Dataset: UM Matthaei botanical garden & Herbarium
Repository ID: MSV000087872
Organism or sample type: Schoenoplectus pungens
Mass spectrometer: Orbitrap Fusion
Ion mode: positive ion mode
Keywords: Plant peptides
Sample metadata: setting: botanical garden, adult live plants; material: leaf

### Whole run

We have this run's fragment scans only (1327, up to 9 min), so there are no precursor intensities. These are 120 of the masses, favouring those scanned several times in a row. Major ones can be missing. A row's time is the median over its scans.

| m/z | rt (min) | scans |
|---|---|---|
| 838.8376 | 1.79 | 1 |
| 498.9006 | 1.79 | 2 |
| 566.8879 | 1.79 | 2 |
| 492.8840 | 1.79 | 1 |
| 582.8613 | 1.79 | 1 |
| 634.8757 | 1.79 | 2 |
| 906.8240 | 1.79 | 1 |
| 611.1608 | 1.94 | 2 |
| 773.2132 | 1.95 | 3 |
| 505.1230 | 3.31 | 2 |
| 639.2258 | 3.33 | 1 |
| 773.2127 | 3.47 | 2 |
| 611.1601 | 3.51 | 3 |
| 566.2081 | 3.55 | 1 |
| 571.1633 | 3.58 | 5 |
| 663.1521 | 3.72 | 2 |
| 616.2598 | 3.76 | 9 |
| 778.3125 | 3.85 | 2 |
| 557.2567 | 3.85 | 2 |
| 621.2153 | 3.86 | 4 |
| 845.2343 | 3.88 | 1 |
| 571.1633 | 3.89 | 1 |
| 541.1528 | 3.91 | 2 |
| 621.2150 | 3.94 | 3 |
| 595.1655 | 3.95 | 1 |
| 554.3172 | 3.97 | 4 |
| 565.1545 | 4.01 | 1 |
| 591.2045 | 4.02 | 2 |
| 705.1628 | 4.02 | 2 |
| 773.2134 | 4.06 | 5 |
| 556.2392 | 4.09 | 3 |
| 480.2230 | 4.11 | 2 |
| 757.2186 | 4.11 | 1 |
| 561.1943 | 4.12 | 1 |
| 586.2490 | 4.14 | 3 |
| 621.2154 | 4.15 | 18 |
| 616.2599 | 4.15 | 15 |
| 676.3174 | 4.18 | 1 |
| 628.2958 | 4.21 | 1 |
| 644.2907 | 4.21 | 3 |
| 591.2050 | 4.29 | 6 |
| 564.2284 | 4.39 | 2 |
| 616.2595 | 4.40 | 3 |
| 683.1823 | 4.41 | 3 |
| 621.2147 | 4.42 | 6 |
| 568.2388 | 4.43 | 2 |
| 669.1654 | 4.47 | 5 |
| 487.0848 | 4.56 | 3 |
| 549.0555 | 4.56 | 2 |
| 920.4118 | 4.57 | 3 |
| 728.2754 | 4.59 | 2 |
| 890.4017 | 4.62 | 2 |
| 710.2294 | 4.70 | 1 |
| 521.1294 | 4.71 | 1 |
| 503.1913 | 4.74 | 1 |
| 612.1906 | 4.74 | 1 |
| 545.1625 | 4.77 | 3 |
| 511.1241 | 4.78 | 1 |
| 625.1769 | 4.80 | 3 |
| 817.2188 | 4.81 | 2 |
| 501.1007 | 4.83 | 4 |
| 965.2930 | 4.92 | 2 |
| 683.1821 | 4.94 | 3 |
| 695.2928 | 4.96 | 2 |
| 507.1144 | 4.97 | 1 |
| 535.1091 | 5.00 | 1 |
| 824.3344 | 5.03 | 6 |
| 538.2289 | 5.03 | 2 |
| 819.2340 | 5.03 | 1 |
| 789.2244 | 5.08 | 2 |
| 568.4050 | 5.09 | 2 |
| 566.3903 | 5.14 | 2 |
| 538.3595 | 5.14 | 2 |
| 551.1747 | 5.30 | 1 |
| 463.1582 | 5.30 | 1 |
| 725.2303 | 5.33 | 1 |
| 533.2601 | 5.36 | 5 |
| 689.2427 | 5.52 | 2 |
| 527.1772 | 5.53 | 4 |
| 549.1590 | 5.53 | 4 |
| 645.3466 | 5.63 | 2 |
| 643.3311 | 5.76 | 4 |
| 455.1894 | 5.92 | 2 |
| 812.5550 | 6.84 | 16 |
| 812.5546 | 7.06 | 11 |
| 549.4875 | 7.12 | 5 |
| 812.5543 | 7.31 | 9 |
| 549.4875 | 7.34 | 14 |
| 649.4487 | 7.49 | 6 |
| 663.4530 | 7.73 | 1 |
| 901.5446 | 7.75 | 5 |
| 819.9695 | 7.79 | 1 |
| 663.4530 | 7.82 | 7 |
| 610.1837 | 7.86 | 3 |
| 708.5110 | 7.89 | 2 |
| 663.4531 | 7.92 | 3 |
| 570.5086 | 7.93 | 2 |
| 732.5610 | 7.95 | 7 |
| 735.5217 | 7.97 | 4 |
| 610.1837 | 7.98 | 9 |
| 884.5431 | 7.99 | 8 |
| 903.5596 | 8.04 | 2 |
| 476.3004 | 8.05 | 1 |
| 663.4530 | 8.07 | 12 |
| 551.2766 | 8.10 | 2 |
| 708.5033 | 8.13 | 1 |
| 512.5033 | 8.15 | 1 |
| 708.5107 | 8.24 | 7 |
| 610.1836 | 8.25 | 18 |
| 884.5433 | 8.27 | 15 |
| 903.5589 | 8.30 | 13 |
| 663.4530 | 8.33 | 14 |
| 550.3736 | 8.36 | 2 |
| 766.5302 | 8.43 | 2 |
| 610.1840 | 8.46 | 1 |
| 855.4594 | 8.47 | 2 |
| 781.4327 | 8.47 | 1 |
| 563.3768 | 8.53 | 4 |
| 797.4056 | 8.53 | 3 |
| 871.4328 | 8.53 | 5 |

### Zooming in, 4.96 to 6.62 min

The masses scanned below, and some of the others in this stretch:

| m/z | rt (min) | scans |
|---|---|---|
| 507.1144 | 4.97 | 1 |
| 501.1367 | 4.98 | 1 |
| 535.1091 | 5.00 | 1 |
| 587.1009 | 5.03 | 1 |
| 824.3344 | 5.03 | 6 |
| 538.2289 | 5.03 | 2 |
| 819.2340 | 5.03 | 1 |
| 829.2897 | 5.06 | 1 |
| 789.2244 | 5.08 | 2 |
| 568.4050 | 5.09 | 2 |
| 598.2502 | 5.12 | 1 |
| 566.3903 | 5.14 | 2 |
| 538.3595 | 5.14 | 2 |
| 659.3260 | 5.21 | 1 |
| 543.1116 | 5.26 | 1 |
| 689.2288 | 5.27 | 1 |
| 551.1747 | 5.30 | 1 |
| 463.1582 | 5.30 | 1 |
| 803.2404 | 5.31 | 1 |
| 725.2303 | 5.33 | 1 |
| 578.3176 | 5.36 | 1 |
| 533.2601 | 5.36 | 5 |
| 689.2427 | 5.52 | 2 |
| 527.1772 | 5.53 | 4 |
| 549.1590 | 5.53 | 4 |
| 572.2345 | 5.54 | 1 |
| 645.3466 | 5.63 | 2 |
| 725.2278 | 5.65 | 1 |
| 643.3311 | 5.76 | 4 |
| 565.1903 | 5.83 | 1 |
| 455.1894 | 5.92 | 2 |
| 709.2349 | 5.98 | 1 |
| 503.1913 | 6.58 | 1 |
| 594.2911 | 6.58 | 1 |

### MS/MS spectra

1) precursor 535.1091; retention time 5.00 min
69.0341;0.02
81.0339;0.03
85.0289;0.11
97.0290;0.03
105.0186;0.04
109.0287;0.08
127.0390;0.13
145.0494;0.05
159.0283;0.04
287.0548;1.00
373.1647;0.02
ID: Likely UNII-Y21Y84KXUM, O=C(O)CC(=O)OCC1OC(Oc2c(-c3ccc(O)cc3)oc3cc(O)cc(O)c3c2=O)C(O)C(O)C1O or a close isomer (C24H22O14, [M+H]+).
Peak formulas, by exact mass:
  287.0548 C15H11O6+
  159.0283 C6H7O5+
  145.0494 C6H9O4+
  127.0390 C6H7O3+
  109.0287 C6H5O2+
  85.0289 C4H5O2+

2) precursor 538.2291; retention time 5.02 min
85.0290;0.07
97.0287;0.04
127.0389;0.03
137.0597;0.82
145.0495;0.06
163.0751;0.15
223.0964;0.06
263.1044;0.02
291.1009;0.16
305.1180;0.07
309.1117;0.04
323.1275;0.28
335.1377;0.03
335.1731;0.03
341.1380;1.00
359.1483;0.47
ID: Tentatively Matairesinoside, COc1cc(CC2COC(=O)C2Cc2ccc(OC3OC(CO)C(O)C(O)C3O)c(OC)c2)ccc1O or a related isomer (C26H32O11, [M+NH4]+). Likely class: Lignan glycosides.
Peak formulas, by exact mass:
  359.1483 C20H23O6+
  341.1380 C20H21O5+
  291.1009 C19H15O3+
  223.0964 C12H15O4+
  163.0751 C10H11O2+
  145.0495 C6H9O4+
  137.0597 C8H9O2+
  85.0290 C4H5O2+

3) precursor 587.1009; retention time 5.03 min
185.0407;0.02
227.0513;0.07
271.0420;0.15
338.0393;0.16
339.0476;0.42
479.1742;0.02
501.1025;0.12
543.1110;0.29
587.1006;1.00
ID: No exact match. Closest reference: Quercetin 3-O-malonylglucoside, O=C(O)CC(=O)OCC1OC(Oc2c(-c3ccc(O)c(O)c3)oc3cc(O)cc(O)c3c2=O)C(O)C(O)C1O ([M+Na]+ 573.0851), shifted by +14.0157 (+CH2). Ion C25H24NaO15+, neutral C25H24O15. The formula is firmer than the structure.
Peak formulas, by exact mass:
  587.1006 precursor
  543.1110 C24H24NaO13+ (CO2 lost)
  339.0476 C16H12NaO7+
  338.0393 C16H11NaO7+•
  271.0420 C9H12NaO8+

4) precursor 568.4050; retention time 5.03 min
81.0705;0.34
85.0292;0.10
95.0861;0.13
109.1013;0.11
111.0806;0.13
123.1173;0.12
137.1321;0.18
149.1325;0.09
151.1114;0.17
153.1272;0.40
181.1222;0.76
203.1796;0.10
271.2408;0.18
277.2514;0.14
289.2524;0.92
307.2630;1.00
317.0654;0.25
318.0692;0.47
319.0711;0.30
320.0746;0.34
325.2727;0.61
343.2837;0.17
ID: Small ions: 149.1325 C11H17+, 137.1321 C10H17+, 123.1173 C9H15+, 111.0806 C7H11O+, 109.1013 C8H13+, 95.0861 C7H11+, 85.0292 C4H5O2+, 81.0705 C6H9+. Formula: undetermined. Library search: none.

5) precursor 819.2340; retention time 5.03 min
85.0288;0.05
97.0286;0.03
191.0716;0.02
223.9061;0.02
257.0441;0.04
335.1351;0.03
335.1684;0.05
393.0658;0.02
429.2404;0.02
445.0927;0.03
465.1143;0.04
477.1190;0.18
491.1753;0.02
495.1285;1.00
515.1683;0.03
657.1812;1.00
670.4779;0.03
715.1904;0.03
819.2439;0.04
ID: Neutral losses: C6H10O5 to 657.1812, C12H20O10 to 495.1285. Formula: undetermined. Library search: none.

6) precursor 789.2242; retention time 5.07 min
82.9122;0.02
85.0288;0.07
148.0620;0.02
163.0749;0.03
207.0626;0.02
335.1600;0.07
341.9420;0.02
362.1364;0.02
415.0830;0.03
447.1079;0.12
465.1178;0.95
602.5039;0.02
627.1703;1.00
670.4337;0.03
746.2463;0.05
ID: Ion C37H41O19+, likely [M+H]+ of C37H40O19; structure open.
Peak formulas, by exact mass:
  627.1703 C31H31O14+
  465.1178 C25H21O9+
  447.1079 C25H19O8+
  85.0288 C4H5O2+

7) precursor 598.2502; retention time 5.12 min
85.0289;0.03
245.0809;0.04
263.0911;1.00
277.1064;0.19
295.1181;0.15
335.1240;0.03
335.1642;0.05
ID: Ion C28H40NO13+, likely [M+NH4]+ of C28H36O13; structure open.
Peak formulas, by exact mass:
  295.1181 C15H19O6+
  277.1064 C15H17O5+
  263.0911 C14H15O5+
  245.0809 C14H13O4+

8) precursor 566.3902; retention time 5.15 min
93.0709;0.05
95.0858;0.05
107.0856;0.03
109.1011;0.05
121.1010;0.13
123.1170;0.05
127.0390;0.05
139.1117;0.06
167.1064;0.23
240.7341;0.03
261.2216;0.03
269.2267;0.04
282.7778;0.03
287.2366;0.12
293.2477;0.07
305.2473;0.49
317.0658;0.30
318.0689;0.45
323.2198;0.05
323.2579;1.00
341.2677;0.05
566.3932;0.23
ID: Small ions: 123.1170 C9H15+, 121.1010 C9H13+. Formula: undetermined. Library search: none.

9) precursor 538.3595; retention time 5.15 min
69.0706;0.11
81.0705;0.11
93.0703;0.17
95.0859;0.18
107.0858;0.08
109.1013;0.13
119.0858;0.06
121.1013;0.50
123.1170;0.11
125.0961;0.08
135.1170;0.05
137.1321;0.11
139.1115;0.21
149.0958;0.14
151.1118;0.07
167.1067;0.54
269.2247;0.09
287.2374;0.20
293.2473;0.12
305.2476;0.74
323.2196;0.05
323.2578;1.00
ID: Small ions: 151.1118 C10H15O+, 137.1321 C10H17+, 135.1170 C10H15+, 123.1170 C9H15+, 121.1013 C9H13+, 119.0858 C9H11+, 109.1013 C8H13+, 107.0858 C8H11+, 95.0859 C7H11+, 93.0703 C7H9+, 81.0705 C6H9+, 69.0706 C5H9+. Formula: undetermined. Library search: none.

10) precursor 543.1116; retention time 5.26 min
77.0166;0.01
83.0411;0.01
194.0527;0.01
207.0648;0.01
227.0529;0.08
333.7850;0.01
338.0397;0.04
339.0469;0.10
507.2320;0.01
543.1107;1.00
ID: Ion formula C24H24NaO13+; adduct and structure open.
Peak formulas, by exact mass:
  543.1107 precursor
  339.0469 C16H12NaO7+
  338.0397 C16H11NaO7+•
  227.0529 C8H12NaO6+
  207.0648 C11H11O4+
Structure candidates for C24H24O13 [M+Na]+, most likely first:
  COc1cc(-c2oc3cc(O)cc(O)c3c(=O)c2OC2OC(CO)C(O)C(OC(C)=O)C2O)ccc1O (0.30)
  Pedaliin 6''-acetate, COc1cc2oc(-c3ccc(O)c(O)c3)cc(=O)c2c(O)c1OC1OC(COC(C)=O)C(O)C(O)C1O (0.12)
  not listed (0.58)

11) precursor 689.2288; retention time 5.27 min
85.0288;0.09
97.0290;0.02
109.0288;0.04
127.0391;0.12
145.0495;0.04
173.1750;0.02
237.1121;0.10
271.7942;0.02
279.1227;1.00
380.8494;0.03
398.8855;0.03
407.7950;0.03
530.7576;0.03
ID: Tentative composition C30H41O18+.
Peak formulas, by exact mass:
  279.1227 C15H19O5+
  237.1121 C13H17O4+
  145.0495 C6H9O4+
  127.0391 C6H7O3+
  85.0288 C4H5O2+

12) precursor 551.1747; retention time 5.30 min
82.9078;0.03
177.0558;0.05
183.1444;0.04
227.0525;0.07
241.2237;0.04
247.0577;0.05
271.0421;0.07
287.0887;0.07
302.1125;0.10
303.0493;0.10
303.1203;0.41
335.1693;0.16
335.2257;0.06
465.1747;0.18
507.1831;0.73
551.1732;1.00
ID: Ion C24H32NaO13+, likely [M+Na]+ of C24H32O13; structure open.
Peak formulas, by exact mass:
  551.1732 precursor
  507.1831 C23H32NaO11+ (CO2 lost)
  465.1747 C21H30NaO10+ (C3H2O3 lost)
  303.1203 C15H20NaO5+
  302.1125 C15H19NaO5+•
  287.0887 C14H16NaO5+
  271.0421 C9H12NaO8+
  247.0577 C11H12NaO5+
  227.0525 C8H12NaO6+
  177.0558 C10H9O3+

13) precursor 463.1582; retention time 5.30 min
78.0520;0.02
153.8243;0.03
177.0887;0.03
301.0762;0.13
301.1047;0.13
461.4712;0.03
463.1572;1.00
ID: Tentative composition C21H28NaO10+. This scan alone may not settle the call.

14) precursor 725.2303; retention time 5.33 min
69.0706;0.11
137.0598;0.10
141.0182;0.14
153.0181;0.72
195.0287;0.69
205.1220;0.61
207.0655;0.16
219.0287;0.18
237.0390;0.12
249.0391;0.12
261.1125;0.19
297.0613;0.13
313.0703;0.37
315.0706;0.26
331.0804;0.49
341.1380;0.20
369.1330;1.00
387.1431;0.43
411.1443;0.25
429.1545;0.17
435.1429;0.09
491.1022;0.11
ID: Tentative composition C33H41O18+.
Peak formulas, by exact mass:
  491.1022 C19H23O15+
  435.1429 C25H23O7+
  429.1545 C23H25O8+
  411.1443 C23H23O7+
  387.1431 C21H23O7+
  369.1330 C21H21O6+
  341.1380 C20H21O5+
  331.0804 C17H15O7+
  315.0706 C13H15O9+
  313.0703 C17H13O6+
  297.0613 C13H13O8+
  261.1125 C15H17O4+
  249.0391 C12H9O6+
  237.0390 C11H9O6+
  219.0287 C11H7O5+
  207.0655 C11H11O4+
  205.1220 C13H17O2+
  195.0287 C9H7O5+
  153.0181 C7H5O4+
  141.0182 C6H5O4+
  137.0598 C8H9O2+
  69.0706 C5H9+

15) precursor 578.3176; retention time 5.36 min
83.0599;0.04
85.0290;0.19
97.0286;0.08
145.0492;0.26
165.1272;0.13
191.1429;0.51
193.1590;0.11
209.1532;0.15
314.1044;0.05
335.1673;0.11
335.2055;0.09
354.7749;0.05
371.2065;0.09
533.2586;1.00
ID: Tentative composition C27H48NO12+. This scan alone may not settle the call.
Peak formulas, by exact mass:
  533.2586 C25H41O12+ (C2H7N lost)
  371.2065 C19H31O7+
  335.2055 C16H31O7+
  209.1532 C13H21O2+
  193.1590 C13H21O+
  191.1429 C13H19O+
  165.1272 C11H17O+
  145.0492 C6H9O4+
  97.0286 C5H5O2+
  85.0290 C4H5O2+

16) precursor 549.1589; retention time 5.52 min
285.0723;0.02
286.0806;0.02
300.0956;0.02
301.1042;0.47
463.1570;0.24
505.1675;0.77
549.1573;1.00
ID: Ion C24H30NaO13+, likely [M+Na]+ of C24H30O13; structure open.
Peak formulas, by exact mass:
  549.1573 precursor
  505.1675 C23H30NaO11+ (CO2 lost)
  463.1570 C21H28NaO10+ (C3H2O3 lost)
  301.1042 C15H18NaO5+

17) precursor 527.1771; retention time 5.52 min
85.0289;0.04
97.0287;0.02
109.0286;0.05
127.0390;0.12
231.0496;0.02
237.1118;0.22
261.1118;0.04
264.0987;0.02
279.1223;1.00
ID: Elutes with scan 16, and the two masses fit one molecule, C24H30O13, as [M+Na]+ there and [M+H]+ here. The ion is then C24H31O13+.
Peak formulas, by exact mass:
  279.1223 C15H19O5+
  237.1118 C13H17O4+
  127.0390 C6H7O3+
  109.0286 C6H5O2+

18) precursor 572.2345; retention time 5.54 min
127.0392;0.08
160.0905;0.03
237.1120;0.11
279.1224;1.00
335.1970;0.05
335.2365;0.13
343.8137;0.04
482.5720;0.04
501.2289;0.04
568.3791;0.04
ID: Tentative composition C26H38NO13+.
Peak formulas, by exact mass:
  335.2365 C24H31O+
  279.1224 C15H19O5+
  237.1120 C13H17O4+
  127.0392 C6H7O3+

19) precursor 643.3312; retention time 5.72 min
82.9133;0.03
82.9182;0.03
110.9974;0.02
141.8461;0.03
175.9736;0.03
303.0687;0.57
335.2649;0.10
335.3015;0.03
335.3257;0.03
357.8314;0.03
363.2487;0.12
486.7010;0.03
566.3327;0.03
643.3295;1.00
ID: Tentative composition C30H52NaO13+. This scan alone may not settle the call.
Peak formulas, by exact mass:
  643.3295 precursor
  303.0687 C10H16NaO9+

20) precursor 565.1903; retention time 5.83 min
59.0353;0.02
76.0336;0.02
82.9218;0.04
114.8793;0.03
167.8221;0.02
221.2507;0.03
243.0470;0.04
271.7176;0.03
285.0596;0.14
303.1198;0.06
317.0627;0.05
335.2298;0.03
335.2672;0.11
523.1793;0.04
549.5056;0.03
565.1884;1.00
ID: Tentative composition C25H34NaO13+.

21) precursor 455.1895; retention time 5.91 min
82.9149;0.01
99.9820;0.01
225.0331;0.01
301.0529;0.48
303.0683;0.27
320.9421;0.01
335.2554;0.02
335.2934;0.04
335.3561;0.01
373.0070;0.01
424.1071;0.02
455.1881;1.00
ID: Tentative composition C20H32NaO10+.
Peak formulas, by exact mass:
  455.1881 precursor
  303.0683 C10H16NaO9+
  301.0529 C10H14NaO9+

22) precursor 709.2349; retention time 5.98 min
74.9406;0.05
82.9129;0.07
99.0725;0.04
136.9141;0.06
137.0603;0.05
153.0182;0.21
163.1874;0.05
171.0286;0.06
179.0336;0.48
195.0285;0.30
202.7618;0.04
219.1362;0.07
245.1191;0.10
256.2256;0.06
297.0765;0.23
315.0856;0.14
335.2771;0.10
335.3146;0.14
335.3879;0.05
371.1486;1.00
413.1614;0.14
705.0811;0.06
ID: Tentative composition C33H41O17+.
Peak formulas, by exact mass:
  413.1614 C23H25O7+
  371.1486 C21H23O6+
  315.0856 C17H15O6+
  297.0765 C17H13O5+
  195.0285 C9H7O5+
  179.0336 C9H7O4+
  171.0286 C7H7O5+
  153.0182 C7H5O4+
  137.0603 C8H9O2+

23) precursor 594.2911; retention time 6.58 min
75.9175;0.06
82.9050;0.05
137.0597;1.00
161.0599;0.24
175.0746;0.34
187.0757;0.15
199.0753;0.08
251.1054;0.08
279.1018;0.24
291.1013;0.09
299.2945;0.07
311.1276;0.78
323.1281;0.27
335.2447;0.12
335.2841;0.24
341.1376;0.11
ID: Ion C30H44NO11+, likely [M+NH4]+ of C30H40O11; structure open.
Peak formulas, by exact mass:
  341.1376 C20H21O5+
  335.2447 C17H35O6+
  323.1281 C20H19O4+
  311.1276 C19H19O4+
  291.1013 C19H15O3+
  279.1018 C18H15O3+
  199.0753 C13H11O2+
  187.0757 C12H11O2+
  175.0746 C11H11O2+
  161.0599 C10H9O2+
  137.0597 C8H9O2+
Structure candidates for C30H40O11 [M+NH4]+, most likely first:
  CCCCOCC=Cc1cc(OC)c2c(c1)C(CO)C(c1ccc(OC3OC(CO)C(O)C(O)C3O)c(OC)c1)O2 (in silico) (0.12)
  not listed (0.88)

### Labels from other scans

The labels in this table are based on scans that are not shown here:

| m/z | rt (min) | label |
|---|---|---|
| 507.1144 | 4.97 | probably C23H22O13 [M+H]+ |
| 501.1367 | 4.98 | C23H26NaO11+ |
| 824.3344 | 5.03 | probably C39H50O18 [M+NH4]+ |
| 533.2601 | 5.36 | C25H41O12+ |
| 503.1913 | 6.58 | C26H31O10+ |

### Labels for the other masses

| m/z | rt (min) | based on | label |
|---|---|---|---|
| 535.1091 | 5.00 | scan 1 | likely UNII-Y21Y84KXUM or an isomer, C24H22O14 [M+H]+ |
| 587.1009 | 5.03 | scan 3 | probably C25H24O15 [M+Na]+ |
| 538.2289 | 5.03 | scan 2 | tentatively Matairesinoside or an isomer, C26H32O11 [M+NH4]+ |
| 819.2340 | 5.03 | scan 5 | not assigned |
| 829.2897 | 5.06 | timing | probably [M+Na]+ of the molecule that gives 824.3344 (C39H50O18) |
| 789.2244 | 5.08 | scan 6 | probably C37H40O19 [M+H]+ |
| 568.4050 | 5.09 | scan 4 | not assigned |
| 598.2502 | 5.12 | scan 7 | probably C28H36O13 [M+NH4]+ |
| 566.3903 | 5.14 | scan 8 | not assigned |
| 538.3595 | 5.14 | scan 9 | not assigned |
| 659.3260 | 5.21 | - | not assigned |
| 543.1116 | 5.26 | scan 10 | C24H24NaO13+ |
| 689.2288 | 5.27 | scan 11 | tentatively C30H41O18+ |
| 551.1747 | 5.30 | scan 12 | probably C24H32O13 [M+Na]+ |
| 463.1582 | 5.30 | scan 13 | tentatively C21H28NaO10+ |
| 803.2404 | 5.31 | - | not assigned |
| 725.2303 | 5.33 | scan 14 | tentatively C33H41O18+ |
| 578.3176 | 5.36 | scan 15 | tentatively C27H48NO12+ |
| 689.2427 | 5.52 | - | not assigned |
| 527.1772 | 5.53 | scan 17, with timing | probably [M+H]+ of the molecule that gives 549.1590 (C24H30O13) |
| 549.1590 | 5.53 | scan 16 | probably C24H30O13 [M+Na]+ |
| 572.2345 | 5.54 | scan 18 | tentatively C26H38NO13+ |
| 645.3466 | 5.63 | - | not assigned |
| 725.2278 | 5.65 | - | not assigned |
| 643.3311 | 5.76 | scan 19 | tentatively C30H52NaO13+ |
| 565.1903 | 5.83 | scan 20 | tentatively C25H34NaO13+ |
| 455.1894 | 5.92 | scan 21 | tentatively C20H32NaO10+ |
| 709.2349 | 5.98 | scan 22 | tentatively C33H41O17+ |
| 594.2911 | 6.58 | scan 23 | probably C30H40O11 [M+NH4]+ |

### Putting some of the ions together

- At 5.03 min, 2 masses probably come from one molecule, C39H50O18: 824.3344 [M+NH4]+ and 829.2897 [M+Na]+.
- At 5.53 min, 2 masses probably come from one molecule, C24H30O13: 549.1590 [M+Na]+ and 527.1772 [M+H]+.